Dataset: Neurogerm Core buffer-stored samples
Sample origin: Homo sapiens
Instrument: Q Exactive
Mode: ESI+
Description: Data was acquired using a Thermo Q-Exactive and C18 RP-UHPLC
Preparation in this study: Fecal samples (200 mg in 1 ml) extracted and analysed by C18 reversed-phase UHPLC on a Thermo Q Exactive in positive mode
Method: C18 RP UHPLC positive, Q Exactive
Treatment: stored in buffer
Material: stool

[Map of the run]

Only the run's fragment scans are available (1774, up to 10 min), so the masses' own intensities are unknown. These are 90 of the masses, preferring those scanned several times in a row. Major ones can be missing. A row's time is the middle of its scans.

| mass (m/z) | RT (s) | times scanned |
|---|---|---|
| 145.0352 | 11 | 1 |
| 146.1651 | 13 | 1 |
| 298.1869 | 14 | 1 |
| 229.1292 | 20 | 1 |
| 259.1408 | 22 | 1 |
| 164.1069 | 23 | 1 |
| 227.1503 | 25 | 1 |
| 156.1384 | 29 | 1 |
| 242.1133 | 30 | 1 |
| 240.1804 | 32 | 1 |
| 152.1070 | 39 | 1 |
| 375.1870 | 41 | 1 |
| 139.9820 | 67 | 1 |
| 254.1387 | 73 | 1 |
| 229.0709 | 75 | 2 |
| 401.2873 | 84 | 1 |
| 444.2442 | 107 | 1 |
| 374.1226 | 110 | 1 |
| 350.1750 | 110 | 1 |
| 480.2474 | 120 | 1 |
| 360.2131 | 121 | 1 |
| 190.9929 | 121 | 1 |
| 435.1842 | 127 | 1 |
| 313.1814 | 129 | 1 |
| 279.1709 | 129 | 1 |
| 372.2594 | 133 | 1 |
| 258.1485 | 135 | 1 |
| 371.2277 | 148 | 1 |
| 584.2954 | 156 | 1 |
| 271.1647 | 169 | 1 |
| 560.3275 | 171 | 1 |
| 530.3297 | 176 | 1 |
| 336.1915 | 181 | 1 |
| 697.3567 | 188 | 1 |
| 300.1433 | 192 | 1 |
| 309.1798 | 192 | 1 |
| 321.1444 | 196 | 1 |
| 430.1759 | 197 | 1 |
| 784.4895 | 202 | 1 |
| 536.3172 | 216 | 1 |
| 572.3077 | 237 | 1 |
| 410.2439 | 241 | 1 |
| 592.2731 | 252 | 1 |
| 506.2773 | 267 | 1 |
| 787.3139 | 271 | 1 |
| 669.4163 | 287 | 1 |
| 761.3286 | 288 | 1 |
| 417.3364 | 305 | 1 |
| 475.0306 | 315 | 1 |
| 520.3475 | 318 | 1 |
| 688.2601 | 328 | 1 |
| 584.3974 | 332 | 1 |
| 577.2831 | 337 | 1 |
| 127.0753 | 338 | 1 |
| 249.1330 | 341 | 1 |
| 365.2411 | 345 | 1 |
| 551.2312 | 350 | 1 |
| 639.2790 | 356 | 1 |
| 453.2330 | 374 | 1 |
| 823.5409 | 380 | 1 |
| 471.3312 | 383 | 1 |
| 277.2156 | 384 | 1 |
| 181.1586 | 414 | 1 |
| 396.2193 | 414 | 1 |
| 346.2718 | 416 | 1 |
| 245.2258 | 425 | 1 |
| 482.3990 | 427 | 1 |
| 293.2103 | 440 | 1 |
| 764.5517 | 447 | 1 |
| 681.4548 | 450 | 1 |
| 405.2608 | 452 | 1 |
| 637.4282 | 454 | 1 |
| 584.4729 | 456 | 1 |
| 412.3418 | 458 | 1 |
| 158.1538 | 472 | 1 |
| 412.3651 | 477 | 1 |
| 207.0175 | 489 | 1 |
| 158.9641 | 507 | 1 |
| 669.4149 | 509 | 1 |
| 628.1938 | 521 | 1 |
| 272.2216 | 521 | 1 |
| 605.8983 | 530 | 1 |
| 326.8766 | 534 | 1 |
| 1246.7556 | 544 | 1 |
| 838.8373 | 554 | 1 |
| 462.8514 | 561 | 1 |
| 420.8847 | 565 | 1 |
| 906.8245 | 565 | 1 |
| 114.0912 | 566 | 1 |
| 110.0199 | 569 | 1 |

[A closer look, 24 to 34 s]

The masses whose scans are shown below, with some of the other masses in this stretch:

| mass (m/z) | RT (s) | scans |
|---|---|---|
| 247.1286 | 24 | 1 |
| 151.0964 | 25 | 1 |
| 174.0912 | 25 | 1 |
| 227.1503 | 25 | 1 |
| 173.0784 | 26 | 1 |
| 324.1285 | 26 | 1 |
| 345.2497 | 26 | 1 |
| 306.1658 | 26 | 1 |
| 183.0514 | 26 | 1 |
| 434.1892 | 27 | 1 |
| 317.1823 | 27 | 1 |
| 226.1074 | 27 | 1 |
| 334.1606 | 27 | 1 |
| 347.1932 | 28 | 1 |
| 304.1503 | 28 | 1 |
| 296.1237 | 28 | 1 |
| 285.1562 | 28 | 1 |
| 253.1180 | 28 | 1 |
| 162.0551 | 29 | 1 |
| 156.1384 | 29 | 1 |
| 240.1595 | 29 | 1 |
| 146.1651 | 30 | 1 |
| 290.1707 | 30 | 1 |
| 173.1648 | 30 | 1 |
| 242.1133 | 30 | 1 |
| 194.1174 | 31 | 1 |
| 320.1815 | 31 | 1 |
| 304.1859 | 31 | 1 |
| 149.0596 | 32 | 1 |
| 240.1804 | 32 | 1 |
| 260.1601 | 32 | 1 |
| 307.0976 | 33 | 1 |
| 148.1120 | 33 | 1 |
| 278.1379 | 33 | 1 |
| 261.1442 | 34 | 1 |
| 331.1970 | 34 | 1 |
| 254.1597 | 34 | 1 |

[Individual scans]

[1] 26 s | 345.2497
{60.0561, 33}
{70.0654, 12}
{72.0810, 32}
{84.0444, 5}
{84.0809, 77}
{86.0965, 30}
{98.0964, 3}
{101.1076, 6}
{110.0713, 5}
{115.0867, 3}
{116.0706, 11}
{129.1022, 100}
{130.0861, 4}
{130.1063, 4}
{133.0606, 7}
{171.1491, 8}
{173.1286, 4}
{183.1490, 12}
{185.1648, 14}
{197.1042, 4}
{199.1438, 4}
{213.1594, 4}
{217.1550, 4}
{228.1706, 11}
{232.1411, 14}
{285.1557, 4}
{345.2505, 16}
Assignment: Ion C16H33N4O4+, likely [M+H]+ of C16H32N4O4; structure open. Class: Polypeptides.
Candidates for C16H32N4O4 [M+H]+, with the chance of each: 44% Lys-Val-Val, CC(C)C(NC(=O)C(NC(=O)C(N)CCCCN)C(C)C)C(=O)O; 56% none of these
Fragment ions: 70.0654 = C4H8N+; 72.0810 = C4H10N+; 84.0444 = C4H6NO+; 84.0809 = C5H10N+; 86.0965 = C5H12N+; 101.1076 = C5H13N2+; 110.0713 = C5H8N3+; 116.0706 = C5H10NO2+; 129.1022 = C6H13N2O+; 130.0861 = C6H12NO2+; 133.0606 = C4H9N2O3+; 171.1491 = C9H19N2O+; 173.1286 = C8H17N2O2+; 183.1490 = C10H19N2O+; 185.1648 = C10H21N2O+; 199.1438 = C10H19N2O2+; 213.1594 = C11H21N2O2+; 228.1706 = C11H22N3O2+; 345.2505 = C16H33N4O4+ precursor

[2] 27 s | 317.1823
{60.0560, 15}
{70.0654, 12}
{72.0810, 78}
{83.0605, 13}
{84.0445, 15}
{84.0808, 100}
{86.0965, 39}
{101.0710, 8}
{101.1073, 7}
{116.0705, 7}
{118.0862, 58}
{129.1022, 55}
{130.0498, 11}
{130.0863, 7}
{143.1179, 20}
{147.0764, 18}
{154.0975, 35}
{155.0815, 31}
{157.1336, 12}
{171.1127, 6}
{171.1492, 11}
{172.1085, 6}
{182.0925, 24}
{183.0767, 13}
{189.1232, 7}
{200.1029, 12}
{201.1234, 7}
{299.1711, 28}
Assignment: Ion C13H25N4O5+, likely [M+H]+ of C13H24N4O5; structure open.
Candidates for C13H24N4O5 [M+H]+, with the chance of each: 49% Gln-Ala-Val, CC(NC(=O)C(N)CCC(N)=O)C(=O)NC(C(=O)O)C(C)C; 51% none of these
Fragment ions: 70.0654 = C4H8N+; 72.0810 = C4H10N+; 83.0605 = C4H7N2+; 84.0445 = C4H6NO+; 84.0808 = C5H10N+; 86.0965 = C5H12N+; 101.0710 = C4H9N2O+; 101.1073 = C5H13N2+; 116.0705 = C5H10NO2+; 118.0862 = C5H12NO2+; 129.1022 = C6H13N2O+; 130.0498 = C5H8NO3+; 130.0863 = C6H12NO2+; 143.1179 = C7H15N2O+; 147.0764 = C5H11N2O3+; 154.0975 = C7H12N3O+; 155.0815 = C7H11N2O2+; 157.1336 = C8H17N2O+; 171.1127 = C8H15N2O2+; 171.1492 = C9H19N2O+; 172.1085 = C7H14N3O2+; 182.0925 = C8H12N3O2+; 183.0767 = C8H11N2O3+; 189.1232 = C8H17N2O3+; 200.1029 = C8H14N3O3+; 201.1234 = C9H17N2O3+; 299.1711 = C13H23N4O4+ (H2O lost)

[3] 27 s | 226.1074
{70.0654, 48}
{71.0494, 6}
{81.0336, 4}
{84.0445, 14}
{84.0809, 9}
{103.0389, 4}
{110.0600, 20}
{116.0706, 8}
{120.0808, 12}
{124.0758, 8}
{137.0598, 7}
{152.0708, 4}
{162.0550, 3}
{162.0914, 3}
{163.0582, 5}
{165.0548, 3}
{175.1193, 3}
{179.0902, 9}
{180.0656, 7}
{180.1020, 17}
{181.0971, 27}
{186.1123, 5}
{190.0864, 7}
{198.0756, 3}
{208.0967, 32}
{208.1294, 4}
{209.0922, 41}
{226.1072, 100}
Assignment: Composition C11H16NO4+; not identified further. Class: Carboxylic acids and derivatives.
Fragment ions: 70.0654 = C4H8N+; 71.0494 = C4H7O+; 81.0336 = C5H5O+; 84.0445 = C4H6NO+; 84.0809 = C5H10N+; 103.0389 = C4H7O3+; 110.0600 = C6H8NO+; 116.0706 = C5H10NO2+; 120.0808 = C8H10N+; 124.0758 = C7H10NO+; 137.0598 = C8H9O2+ (C3H7NO2 lost); 152.0708 = C8H10NO2+ (C3H6O2 lost); 162.0550 = C9H8NO2+; 162.0914 = C10H12NO+ (CH2O2 + H2O lost); 165.0548 = C9H9O3+ (C2H7NO lost); 180.0656 = C9H10NO3+ (C2H6O lost); 180.1020 = C10H14NO2+ (CH2O2 lost); 190.0864 = C11H12NO2+ (2 H2O lost); 198.0756 = C9H12NO4+ (C2H4 lost); 208.0967 = C11H14NO3+ (H2O lost); 226.1072 = C11H16NO4+ precursor

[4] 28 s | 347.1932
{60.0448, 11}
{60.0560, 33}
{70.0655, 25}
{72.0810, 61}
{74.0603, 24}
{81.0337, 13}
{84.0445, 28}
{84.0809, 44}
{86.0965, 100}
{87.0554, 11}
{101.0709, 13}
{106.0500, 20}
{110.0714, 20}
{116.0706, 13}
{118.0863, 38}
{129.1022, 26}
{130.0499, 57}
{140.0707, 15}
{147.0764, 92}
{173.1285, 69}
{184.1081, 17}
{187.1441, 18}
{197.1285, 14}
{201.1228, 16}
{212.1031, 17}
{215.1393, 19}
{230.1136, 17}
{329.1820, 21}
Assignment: Ion C14H27N4O6+, likely [M+H]+ of C14H26N4O6; structure open.
Fragment ions: 60.0448 = C2H6NO+; 70.0655 = C4H8N+; 72.0810 = C4H10N+; 74.0603 = C3H8NO+; 81.0337 = C5H5O+; 84.0445 = C4H6NO+; 84.0809 = C5H10N+; 86.0965 = C5H12N+; 87.0554 = C3H7N2O+; 101.0709 = C4H9N2O+; 106.0500 = C3H8NO3+; 110.0714 = C5H8N3+; 116.0706 = C5H10NO2+; 118.0863 = C5H12NO2+; 129.1022 = C6H13N2O+; 130.0499 = C5H8NO3+; 140.0707 = C7H10NO2+; 147.0764 = C5H11N2O3+; 173.1285 = C8H17N2O2+; 184.1081 = C8H14N3O2+; 187.1441 = C9H19N2O2+; 197.1285 = C10H17N2O2+; 201.1228 = C9H17N2O3+; 212.1031 = C9H14N3O3+; 215.1393 = C10H19N2O3+; 230.1136 = C9H16N3O4+; 329.1820 = C14H25N4O5+ (H2O lost)

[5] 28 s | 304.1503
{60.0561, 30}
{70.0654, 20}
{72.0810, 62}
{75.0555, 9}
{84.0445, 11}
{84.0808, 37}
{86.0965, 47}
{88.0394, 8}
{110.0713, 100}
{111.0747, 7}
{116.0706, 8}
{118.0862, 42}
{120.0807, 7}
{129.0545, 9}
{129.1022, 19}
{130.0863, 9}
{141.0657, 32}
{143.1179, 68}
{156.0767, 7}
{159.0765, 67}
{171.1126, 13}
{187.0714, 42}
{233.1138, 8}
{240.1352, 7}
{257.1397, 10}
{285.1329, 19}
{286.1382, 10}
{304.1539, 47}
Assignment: Ion C12H22N3O6+, likely [M+H]+ of C12H21N3O6; structure open.
Fragment ions: 70.0654 = C4H8N+; 72.0810 = C4H10N+; 75.0555 = C2H7N2O+; 84.0445 = C4H6NO+; 84.0808 = C5H10N+; 86.0965 = C5H12N+; 88.0394 = C3H6NO2+; 110.0713 = C5H8N3+; 116.0706 = C5H10NO2+; 118.0862 = C5H12NO2+; 120.0807 = C8H10N+; 129.0545 = C6H9O3+; 129.1022 = C6H13N2O+; 130.0863 = C6H12NO2+; 141.0657 = C6H9N2O2+; 143.1179 = C7H15N2O+; 156.0767 = C6H10N3O2+; 159.0765 = C6H11N2O3+; 171.1126 = C8H15N2O2+; 187.0714 = C7H11N2O4+; 233.1138 = C9H17N2O5+ (C3H5NO lost); 240.1352 = C11H18N3O3+ (CH2O2 + H2O lost); 285.1329 = C12H19N3O5+•; 304.1539 = C12H22N3O6+ precursor

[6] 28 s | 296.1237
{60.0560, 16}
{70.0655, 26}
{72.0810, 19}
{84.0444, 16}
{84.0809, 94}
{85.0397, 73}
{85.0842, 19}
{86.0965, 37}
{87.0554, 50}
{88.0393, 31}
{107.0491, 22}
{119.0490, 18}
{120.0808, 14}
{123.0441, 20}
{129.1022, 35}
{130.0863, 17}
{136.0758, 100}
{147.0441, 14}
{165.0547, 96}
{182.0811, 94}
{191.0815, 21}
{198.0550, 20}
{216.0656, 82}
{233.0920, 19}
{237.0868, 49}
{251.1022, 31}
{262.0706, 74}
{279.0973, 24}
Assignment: [M+H]+ of C13H17N3O5; a weak lead is Asparaginyl-Tyrosine, NC(=O)CC(N)C(=O)NC(Cc1ccc(O)cc1)C(=O)O or something close to it. Class: Carboxylic acids and derivatives.
Fragment ions: 70.0655 = C4H8N+; 72.0810 = C4H10N+; 84.0444 = C4H6NO+; 84.0809 = C5H10N+; 85.0397 = C3H5N2O+; 86.0965 = C5H12N+; 87.0554 = C3H7N2O+; 88.0393 = C3H6NO2+; 107.0491 = C7H7O+; 119.0490 = C8H7O+; 120.0808 = C8H10N+; 123.0441 = C7H7O2+; 129.1022 = C6H13N2O+; 130.0863 = C6H12NO2+; 136.0758 = C8H10NO+; 147.0441 = C9H7O2+; 165.0547 = C9H9O3+; 182.0811 = C9H12NO3+; 191.0815 = C10H11N2O2+; 198.0550 = C12H8NO2+; 216.0656 = C12H10NO3+; 233.0920 = C12H13N2O3+ (CH5NO2 lost); 237.0868 = C11H13N2O4+ (C2H5NO lost); 251.1022 = C12H15N2O4+ (CH3NO lost); 279.0973 = C13H15N2O5+ (NH3 lost)

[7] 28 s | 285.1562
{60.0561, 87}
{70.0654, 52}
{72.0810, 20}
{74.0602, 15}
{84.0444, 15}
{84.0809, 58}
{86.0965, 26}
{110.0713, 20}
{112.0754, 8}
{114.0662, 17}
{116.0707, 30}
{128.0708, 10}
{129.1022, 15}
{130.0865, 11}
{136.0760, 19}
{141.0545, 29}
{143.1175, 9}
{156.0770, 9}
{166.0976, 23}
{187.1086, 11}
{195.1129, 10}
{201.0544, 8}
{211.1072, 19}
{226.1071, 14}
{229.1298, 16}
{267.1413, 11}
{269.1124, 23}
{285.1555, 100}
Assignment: By mass alone: 166.0976 C8H12N3O+, 156.0770 C6H10N3O2+, 136.0760 C8H10NO+, 130.0865 C6H12NO2+, 129.1022 C6H13N2O+, 128.0708 C6H10NO2+, 116.0707 C5H10NO2+, 114.0662 C4H8N3O+, 110.0713 C5H8N3+, 86.0965 C5H12N+, 84.0809 C5H10N+, 84.0444 C4H6NO+, 74.0602 C3H8NO+, 72.0810 C4H10N+, 70.0654 C4H8N+. Commonly read as 136.0760 (tyrosine immonium), 110.0713 (histidine immonium), 86.0965 (leucine or isoleucine immonium), though other structures fit. Formula: undetermined. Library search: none.

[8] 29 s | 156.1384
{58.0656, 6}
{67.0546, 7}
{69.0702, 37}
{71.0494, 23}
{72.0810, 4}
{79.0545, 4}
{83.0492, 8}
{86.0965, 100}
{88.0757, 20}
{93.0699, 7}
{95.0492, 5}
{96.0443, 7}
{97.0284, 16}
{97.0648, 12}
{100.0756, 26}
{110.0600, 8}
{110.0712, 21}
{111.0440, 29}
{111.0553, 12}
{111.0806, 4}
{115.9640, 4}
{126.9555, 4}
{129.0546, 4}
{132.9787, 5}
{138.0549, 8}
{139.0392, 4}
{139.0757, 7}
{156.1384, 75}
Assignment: Composition C9H18NO+; not identified further.
Candidates, with the chance of each: 31% N-pent-4-enylbutanamide, C=CCCCNC(=O)CCC as [M+H]+; 8% N-(4-hydroxypentyl)butanamide, CCCC(=O)NCCCC(C)O as [M+H-H2O]+; 61% none of these
Fragment ions: 58.0656 = C3H8N+ (C6H10O lost); 67.0546 = C5H7+ (C4H11NO lost); 69.0702 = C5H9+ (C4H9NO lost); 71.0494 = C4H7O+ (C5H11N lost); 72.0810 = C4H10N+ (C5H8O lost); 83.0492 = C5H7O+ (C4H11N lost); 86.0965 = C5H12N+ (C4H6O lost); 88.0757 = C4H10NO+ (C5H8 lost); 93.0699 = C7H9+; 97.0648 = C6H9O+ (C3H9N lost); 100.0756 = C5H10NO+ (C4H8 lost); 111.0806 = C7H11O+ (C2H7N lost); 156.1384 = C9H18NO+ precursor

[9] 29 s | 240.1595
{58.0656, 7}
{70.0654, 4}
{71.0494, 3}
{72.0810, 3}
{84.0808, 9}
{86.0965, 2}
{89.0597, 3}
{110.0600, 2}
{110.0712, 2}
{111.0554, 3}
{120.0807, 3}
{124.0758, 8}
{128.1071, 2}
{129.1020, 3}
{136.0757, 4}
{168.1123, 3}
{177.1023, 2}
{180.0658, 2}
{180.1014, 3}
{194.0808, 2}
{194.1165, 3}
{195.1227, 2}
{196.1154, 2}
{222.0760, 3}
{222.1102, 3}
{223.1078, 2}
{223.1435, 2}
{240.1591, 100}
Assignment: Best ion formula, uncertain: C13H22NO3+.
Fragment ions: 58.0656 = C3H8N+; 70.0654 = C4H8N+; 71.0494 = C4H7O+; 72.0810 = C4H10N+; 84.0808 = C5H10N+; 86.0965 = C5H12N+; 110.0600 = C6H8NO+; 120.0807 = C8H10N+; 124.0758 = C7H10NO+; 128.1071 = C7H14NO+; 136.0757 = C8H10NO+; 180.1014 = C10H14NO2+ (C3H8O lost); 240.1591 = C13H22NO3+ precursor

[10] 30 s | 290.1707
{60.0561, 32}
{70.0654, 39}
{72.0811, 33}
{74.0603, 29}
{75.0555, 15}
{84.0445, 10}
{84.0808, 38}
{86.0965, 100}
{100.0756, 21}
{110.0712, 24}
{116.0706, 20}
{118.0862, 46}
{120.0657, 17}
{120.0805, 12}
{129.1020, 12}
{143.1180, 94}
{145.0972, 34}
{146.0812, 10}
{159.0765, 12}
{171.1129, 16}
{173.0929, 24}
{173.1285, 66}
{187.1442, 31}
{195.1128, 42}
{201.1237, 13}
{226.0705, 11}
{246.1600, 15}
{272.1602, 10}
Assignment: Ion C12H24N3O5+, likely [M+H]+ of C12H23N3O5; structure open.
Candidates for C12H23N3O5 [M+H]+, with the chance of each: 8% Gly-Thr-Ile, CCC(C)C(NC(=O)C(NC(=O)CN)C(C)O)C(=O)O; 4% Ser-Ala-Ile, CCC(C)C(NC(=O)C(C)NC(=O)C(N)CO)C(=O)O; 4% Gly-Ile-Thr, CCC(C)C(NC(=O)CN)C(=O)NC(C(=O)O)C(C)O; 84% none of these
Fragment ions: 70.0654 = C4H8N+; 72.0811 = C4H10N+; 74.0603 = C3H8NO+; 75.0555 = C2H7N2O+; 84.0445 = C4H6NO+; 84.0808 = C5H10N+; 86.0965 = C5H12N+; 100.0756 = C5H10NO+; 110.0712 = C5H8N3+; 116.0706 = C5H10NO2+; 118.0862 = C5H12NO2+; 120.0657 = C4H10NO3+; 120.0805 = C8H10N+; 129.1020 = C6H13N2O+; 143.1180 = C7H15N2O+; 145.0972 = C6H13N2O2+; 146.0812 = C6H12NO3+; 159.0765 = C6H11N2O3+; 171.1129 = C8H15N2O2+; 173.0929 = C7H13N2O3+; 173.1285 = C8H17N2O2+; 187.1442 = C9H19N2O2+; 195.1128 = C10H15N2O2+; 201.1237 = C9H17N2O3+ (C3H7NO2 lost); 272.1602 = C12H22N3O4+ (H2O lost)

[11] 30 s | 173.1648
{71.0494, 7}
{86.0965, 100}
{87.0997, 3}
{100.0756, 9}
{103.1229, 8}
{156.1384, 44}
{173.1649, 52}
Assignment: Ion C9H21N2O+, likely [M+H]+ of C9H20N2O; structure open. Class: Carboximidic acids and derivatives.
Candidates for C9H20N2O [M+H]+, with the chance of each: 11% N-(5-aminopentyl)butanamide, CCCC(=O)NCCCCCN (in silico); 5% N-(5-aminopentyl)-2-methylpropanamide, CC(C)C(=O)NCCCCCN; 84% none of these
Fragment ions: 71.0494 = C4H7O+; 86.0965 = C5H12N+ (C4H9NO lost); 100.0756 = C5H10NO+ (C4H11N lost); 103.1229 = C5H15N2+ (C4H6O lost); 156.1384 = C9H18NO+ (NH3 lost); 173.1649 = C9H21N2O+ precursor

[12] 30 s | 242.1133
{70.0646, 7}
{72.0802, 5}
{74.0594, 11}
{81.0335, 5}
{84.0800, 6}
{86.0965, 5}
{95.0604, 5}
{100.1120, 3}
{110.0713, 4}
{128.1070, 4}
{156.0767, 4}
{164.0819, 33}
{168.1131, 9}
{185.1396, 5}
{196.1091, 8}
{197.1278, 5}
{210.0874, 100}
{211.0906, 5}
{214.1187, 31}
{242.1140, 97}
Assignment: Ion C10H16N3O4+, likely [M+H]+ of C10H15N3O4; structure open.
Candidates for C10H15N3O4 [M+H]+, with the chance of each: 34% COCCC(=O)NC(Cc1cnc[nH]1)C(=O)O; 4% 2-imino-3-methylene-5-(carboxy-threoninyl)pyrrolidine, C=C1CC(C(=O)NC(C(=O)O)C(C)O)NC1=N; 62% none of these
Fragment ions: 70.0646 = C4H8N+; 72.0802 = C4H10N+; 74.0594 = C3H8NO+; 81.0335 = C5H5O+; 84.0800 = C5H10N+; 86.0965 = C5H12N+; 95.0604 = C5H7N2+; 110.0713 = C5H8N3+; 128.1070 = C7H14NO+; 156.0767 = C6H10N3O2+ (C4H6O2 lost); 164.0819 = C8H10N3O+ (C2H6O3 lost); 168.1131 = C8H14N3O+ (C2H2O3 lost); 196.1091 = C9H14N3O2+ (CH2O2 lost); 210.0874 = C9H12N3O3+ (CH4O lost); 214.1187 = C9H16N3O3+ (CO lost); 242.1140 = C10H16N3O4+ precursor

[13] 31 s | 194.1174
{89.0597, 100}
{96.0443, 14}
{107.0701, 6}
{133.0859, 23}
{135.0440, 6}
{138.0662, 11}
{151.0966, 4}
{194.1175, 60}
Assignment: Best ion formula, uncertain: C11H16NO2+.
Fragment ions: 96.0443 = C5H6NO+ (C6H10O lost); 135.0440 = C8H7O2+ (C3H9N lost); 194.1175 = C11H16NO2+ precursor

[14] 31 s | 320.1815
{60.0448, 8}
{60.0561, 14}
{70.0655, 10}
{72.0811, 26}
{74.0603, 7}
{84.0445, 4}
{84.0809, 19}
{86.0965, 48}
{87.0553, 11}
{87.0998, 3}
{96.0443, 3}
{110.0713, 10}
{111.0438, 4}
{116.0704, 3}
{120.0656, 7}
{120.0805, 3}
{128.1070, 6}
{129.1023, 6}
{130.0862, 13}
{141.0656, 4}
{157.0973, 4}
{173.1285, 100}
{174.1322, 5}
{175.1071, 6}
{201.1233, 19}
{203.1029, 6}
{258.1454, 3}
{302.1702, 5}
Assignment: Ion C13H26N3O6+, likely [M+H]+ of C13H25N3O6; structure open.
Fragment ions: 60.0448 = C2H6NO+; 70.0655 = C4H8N+; 72.0811 = C4H10N+; 74.0603 = C3H8NO+; 84.0445 = C4H6NO+; 84.0809 = C5H10N+; 86.0965 = C5H12N+; 87.0553 = C3H7N2O+; 110.0713 = C5H8N3+; 111.0438 = C6H7O2+; 120.0656 = C4H10NO3+; 128.1070 = C7H14NO+; 129.1023 = C6H13N2O+; 130.0862 = C6H12NO2+; 141.0656 = C6H9N2O2+; 157.0973 = C7H13N2O2+; 173.1285 = C8H17N2O2+; 175.1071 = C7H15N2O3+; 201.1233 = C9H17N2O3+; 203.1029 = C8H15N2O4+; 302.1702 = C13H24N3O5+ (H2O lost)

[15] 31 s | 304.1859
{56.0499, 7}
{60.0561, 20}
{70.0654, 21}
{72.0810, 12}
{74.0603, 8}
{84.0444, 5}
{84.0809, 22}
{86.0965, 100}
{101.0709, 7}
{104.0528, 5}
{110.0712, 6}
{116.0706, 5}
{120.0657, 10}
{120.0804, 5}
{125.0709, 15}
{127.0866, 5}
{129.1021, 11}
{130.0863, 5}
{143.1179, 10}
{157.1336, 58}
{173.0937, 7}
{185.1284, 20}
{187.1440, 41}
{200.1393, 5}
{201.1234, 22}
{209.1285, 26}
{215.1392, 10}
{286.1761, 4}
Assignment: Ion C13H26N3O5+, likely [M+H]+ of C13H25N3O5; structure open. Class: Polypeptides.
Candidates for C13H25N3O5 [M+H]+, with the chance of each: 24% Ile-Ala-Thr, CCC(C)C(N)C(=O)NC(C)C(=O)NC(C(=O)O)C(C)O; 6% Leu-Ala-Thr, CC(C)CC(N)C(=O)NC(C)C(=O)NC(C(=O)O)C(C)O; 70% none of these
Fragment ions: 56.0499 = C3H6N+; 70.0654 = C4H8N+; 72.0810 = C4H10N+; 74.0603 = C3H8NO+; 84.0444 = C4H6NO+; 84.0809 = C5H10N+; 86.0965 = C5H12N+; 101.0709 = C4H9N2O+; 110.0712 = C5H8N3+; 116.0706 = C5H10NO2+; 120.0657 = C4H10NO3+; 120.0804 = C8H10N+; 125.0709 = C6H9N2O+; 127.0866 = C6H11N2O+; 129.1021 = C6H13N2O+; 130.0863 = C6H12NO2+; 143.1179 = C7H15N2O+; 157.1336 = C8H17N2O+; 185.1284 = C9H17N2O2+; 187.1440 = C9H19N2O2+; 200.1393 = C9H18N3O2+; 201.1234 = C9H17N2O3+; 209.1285 = C11H17N2O2+; 215.1392 = C10H19N2O3+ (C3H7NO2 lost); 286.1761 = C13H24N3O4+ (H2O lost)

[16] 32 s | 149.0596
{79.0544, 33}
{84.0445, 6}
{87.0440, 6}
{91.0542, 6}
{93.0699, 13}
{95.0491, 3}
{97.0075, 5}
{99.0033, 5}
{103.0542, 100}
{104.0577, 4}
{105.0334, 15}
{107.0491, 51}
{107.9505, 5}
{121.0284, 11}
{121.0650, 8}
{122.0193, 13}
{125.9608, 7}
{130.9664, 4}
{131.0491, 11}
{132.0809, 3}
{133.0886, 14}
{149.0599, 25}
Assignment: Ion C9H9O2+, likely [M+H]+ of C9H8O2; structure open.
Fragment ions: 79.0544 = C6H7+ (C3H2O2 lost); 91.0542 = C7H7+ (C2H2O2 lost); 93.0699 = C7H9+ (C2O2 lost); 103.0542 = C8H7+ (CH2O2 lost); 105.0334 = C7H5O+ (C2H4O lost); 107.0491 = C7H7O+ (C2H2O lost); 121.0284 = C7H5O2+ (C2H4 lost); 121.0650 = C8H9O+ (CO lost); 131.0491 = C9H7O+ (H2O lost); 149.0599 = C9H9O2+ precursor

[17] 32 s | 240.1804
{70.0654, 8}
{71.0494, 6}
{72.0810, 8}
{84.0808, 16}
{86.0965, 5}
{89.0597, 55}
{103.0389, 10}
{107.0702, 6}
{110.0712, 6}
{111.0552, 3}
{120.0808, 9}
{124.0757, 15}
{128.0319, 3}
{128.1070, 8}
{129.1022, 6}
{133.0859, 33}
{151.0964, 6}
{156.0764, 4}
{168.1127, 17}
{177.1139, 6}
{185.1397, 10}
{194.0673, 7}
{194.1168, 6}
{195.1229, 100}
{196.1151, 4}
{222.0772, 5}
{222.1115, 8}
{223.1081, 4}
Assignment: Best ion formula, uncertain: C10H26NO5+.
Fragment ions: 70.0654 = C4H8N+; 71.0494 = C4H7O+; 72.0810 = C4H10N+; 84.0808 = C5H10N+; 86.0965 = C5H12N+; 89.0597 = C4H9O2+; 103.0389 = C4H7O3+; 107.0702 = C4H11O3+; 120.0808 = C8H10N+; 124.0757 = C7H10NO+; 128.1070 = C7H14NO+; 151.0964 = C6H15O4+ (C4H11NO lost); 195.1229 = C8H19O5+ (C2H7N lost)

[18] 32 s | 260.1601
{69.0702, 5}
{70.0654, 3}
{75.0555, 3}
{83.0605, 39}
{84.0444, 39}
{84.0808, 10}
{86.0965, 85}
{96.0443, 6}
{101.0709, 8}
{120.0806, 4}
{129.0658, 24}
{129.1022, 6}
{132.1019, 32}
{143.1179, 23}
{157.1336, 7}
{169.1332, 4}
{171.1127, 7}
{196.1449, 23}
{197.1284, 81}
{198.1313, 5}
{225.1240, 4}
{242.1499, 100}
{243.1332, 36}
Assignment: Ion C11H22N3O4+, likely [M+H]+ of C11H21N3O4; structure open. Class: Carboxylic acids and derivatives.
Candidates for C11H21N3O4 [M+H]+, with the chance of each: 10% Gln-Ile, CCC(C)C(NC(=O)C(N)CCC(N)=O)C(=O)O; 6% Gln-Leu, CC(C)CC(NC(=O)C(N)CCC(N)=O)C(=O)O; 84% none of these
Fragment ions: 69.0702 = C5H9+; 83.0605 = C4H7N2+; 84.0444 = C4H6NO+; 84.0808 = C5H10N+; 86.0965 = C5H12N+; 96.0443 = C5H6NO+; 101.0709 = C4H9N2O+; 129.0658 = C5H9N2O2+; 129.1022 = C6H13N2O+; 132.1019 = C6H14NO2+; 143.1179 = C7H15N2O+; 157.1336 = C8H17N2O+; 171.1127 = C8H15N2O2+ (C3H7NO2 lost); 196.1449 = C10H18N3O+ (CH2O2 + H2O lost); 197.1284 = C10H17N2O2+ (CH5NO2 lost); 242.1499 = C11H20N3O3+ (H2O lost); 243.1332 = C11H19N2O4+ (NH3 lost)

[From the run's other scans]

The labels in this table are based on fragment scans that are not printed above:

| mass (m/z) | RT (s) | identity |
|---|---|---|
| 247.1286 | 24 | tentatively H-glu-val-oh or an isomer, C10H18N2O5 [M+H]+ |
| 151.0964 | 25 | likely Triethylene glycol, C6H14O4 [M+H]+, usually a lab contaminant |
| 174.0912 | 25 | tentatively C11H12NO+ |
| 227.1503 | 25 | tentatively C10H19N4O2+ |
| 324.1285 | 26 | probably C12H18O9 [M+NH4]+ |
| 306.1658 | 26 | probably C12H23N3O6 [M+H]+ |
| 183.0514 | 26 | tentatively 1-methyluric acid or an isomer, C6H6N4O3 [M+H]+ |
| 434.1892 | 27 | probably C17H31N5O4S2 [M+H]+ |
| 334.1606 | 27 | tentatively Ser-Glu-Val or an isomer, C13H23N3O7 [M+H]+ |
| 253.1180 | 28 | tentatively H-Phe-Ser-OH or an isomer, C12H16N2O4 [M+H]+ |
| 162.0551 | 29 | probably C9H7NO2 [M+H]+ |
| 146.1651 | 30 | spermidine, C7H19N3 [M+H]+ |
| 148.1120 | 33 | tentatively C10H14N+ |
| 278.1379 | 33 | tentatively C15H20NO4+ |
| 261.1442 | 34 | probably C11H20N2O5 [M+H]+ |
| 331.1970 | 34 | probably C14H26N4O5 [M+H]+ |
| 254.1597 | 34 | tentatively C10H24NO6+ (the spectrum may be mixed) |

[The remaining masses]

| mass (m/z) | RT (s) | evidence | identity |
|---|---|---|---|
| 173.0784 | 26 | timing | probably [M+Na]+ of the molecule that gives 151.0964 (likely Triethylene glycol), usually a lab contaminant |
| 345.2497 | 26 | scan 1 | probably C16H32N4O4 [M+H]+ |
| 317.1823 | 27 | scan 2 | probably C13H24N4O5 [M+H]+ |
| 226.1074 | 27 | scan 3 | C11H16NO4+ |
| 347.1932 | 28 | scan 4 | probably C14H26N4O6 [M+H]+ |
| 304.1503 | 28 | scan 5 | probably C12H21N3O6 [M+H]+ |
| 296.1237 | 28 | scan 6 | tentatively Asparaginyl-Tyrosine or an isomer, C13H17N3O5 [M+H]+ |
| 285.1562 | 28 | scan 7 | unknown |
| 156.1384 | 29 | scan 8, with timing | probably [M+H-NH3]+ of the molecule that gives 173.1648 (C9H20N2O) |
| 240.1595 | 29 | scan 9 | tentatively C13H22NO3+ |
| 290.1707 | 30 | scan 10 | probably C12H23N3O5 [M+H]+ |
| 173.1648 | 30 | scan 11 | probably C9H20N2O [M+H]+ |
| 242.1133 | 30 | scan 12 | probably C10H15N3O4 [M+H]+ |
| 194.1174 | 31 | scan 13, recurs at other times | tentatively C11H16NO2+ (perhaps background, or a peak's tail) |
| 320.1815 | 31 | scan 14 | probably C13H25N3O6 [M+H]+ |
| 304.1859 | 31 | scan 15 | probably C13H25N3O5 [M+H]+ |
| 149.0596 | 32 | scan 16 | probably C9H8O2 [M+H]+ |
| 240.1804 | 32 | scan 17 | tentatively C10H26NO5+ |
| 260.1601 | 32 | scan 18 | probably C11H21N3O4 [M+H]+ |
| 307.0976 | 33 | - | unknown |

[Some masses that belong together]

- At 25 s, 2 masses probably come from one molecule, likely Triethylene glycol (C6H14O4), usually a lab contaminant: 151.0964 [M+H]+ and 173.0784 [M+Na]+.
- At 30 s, 2 masses probably come from one molecule, C9H20N2O: 173.1648 [M+H]+ and 156.1384 [M+H-NH3]+.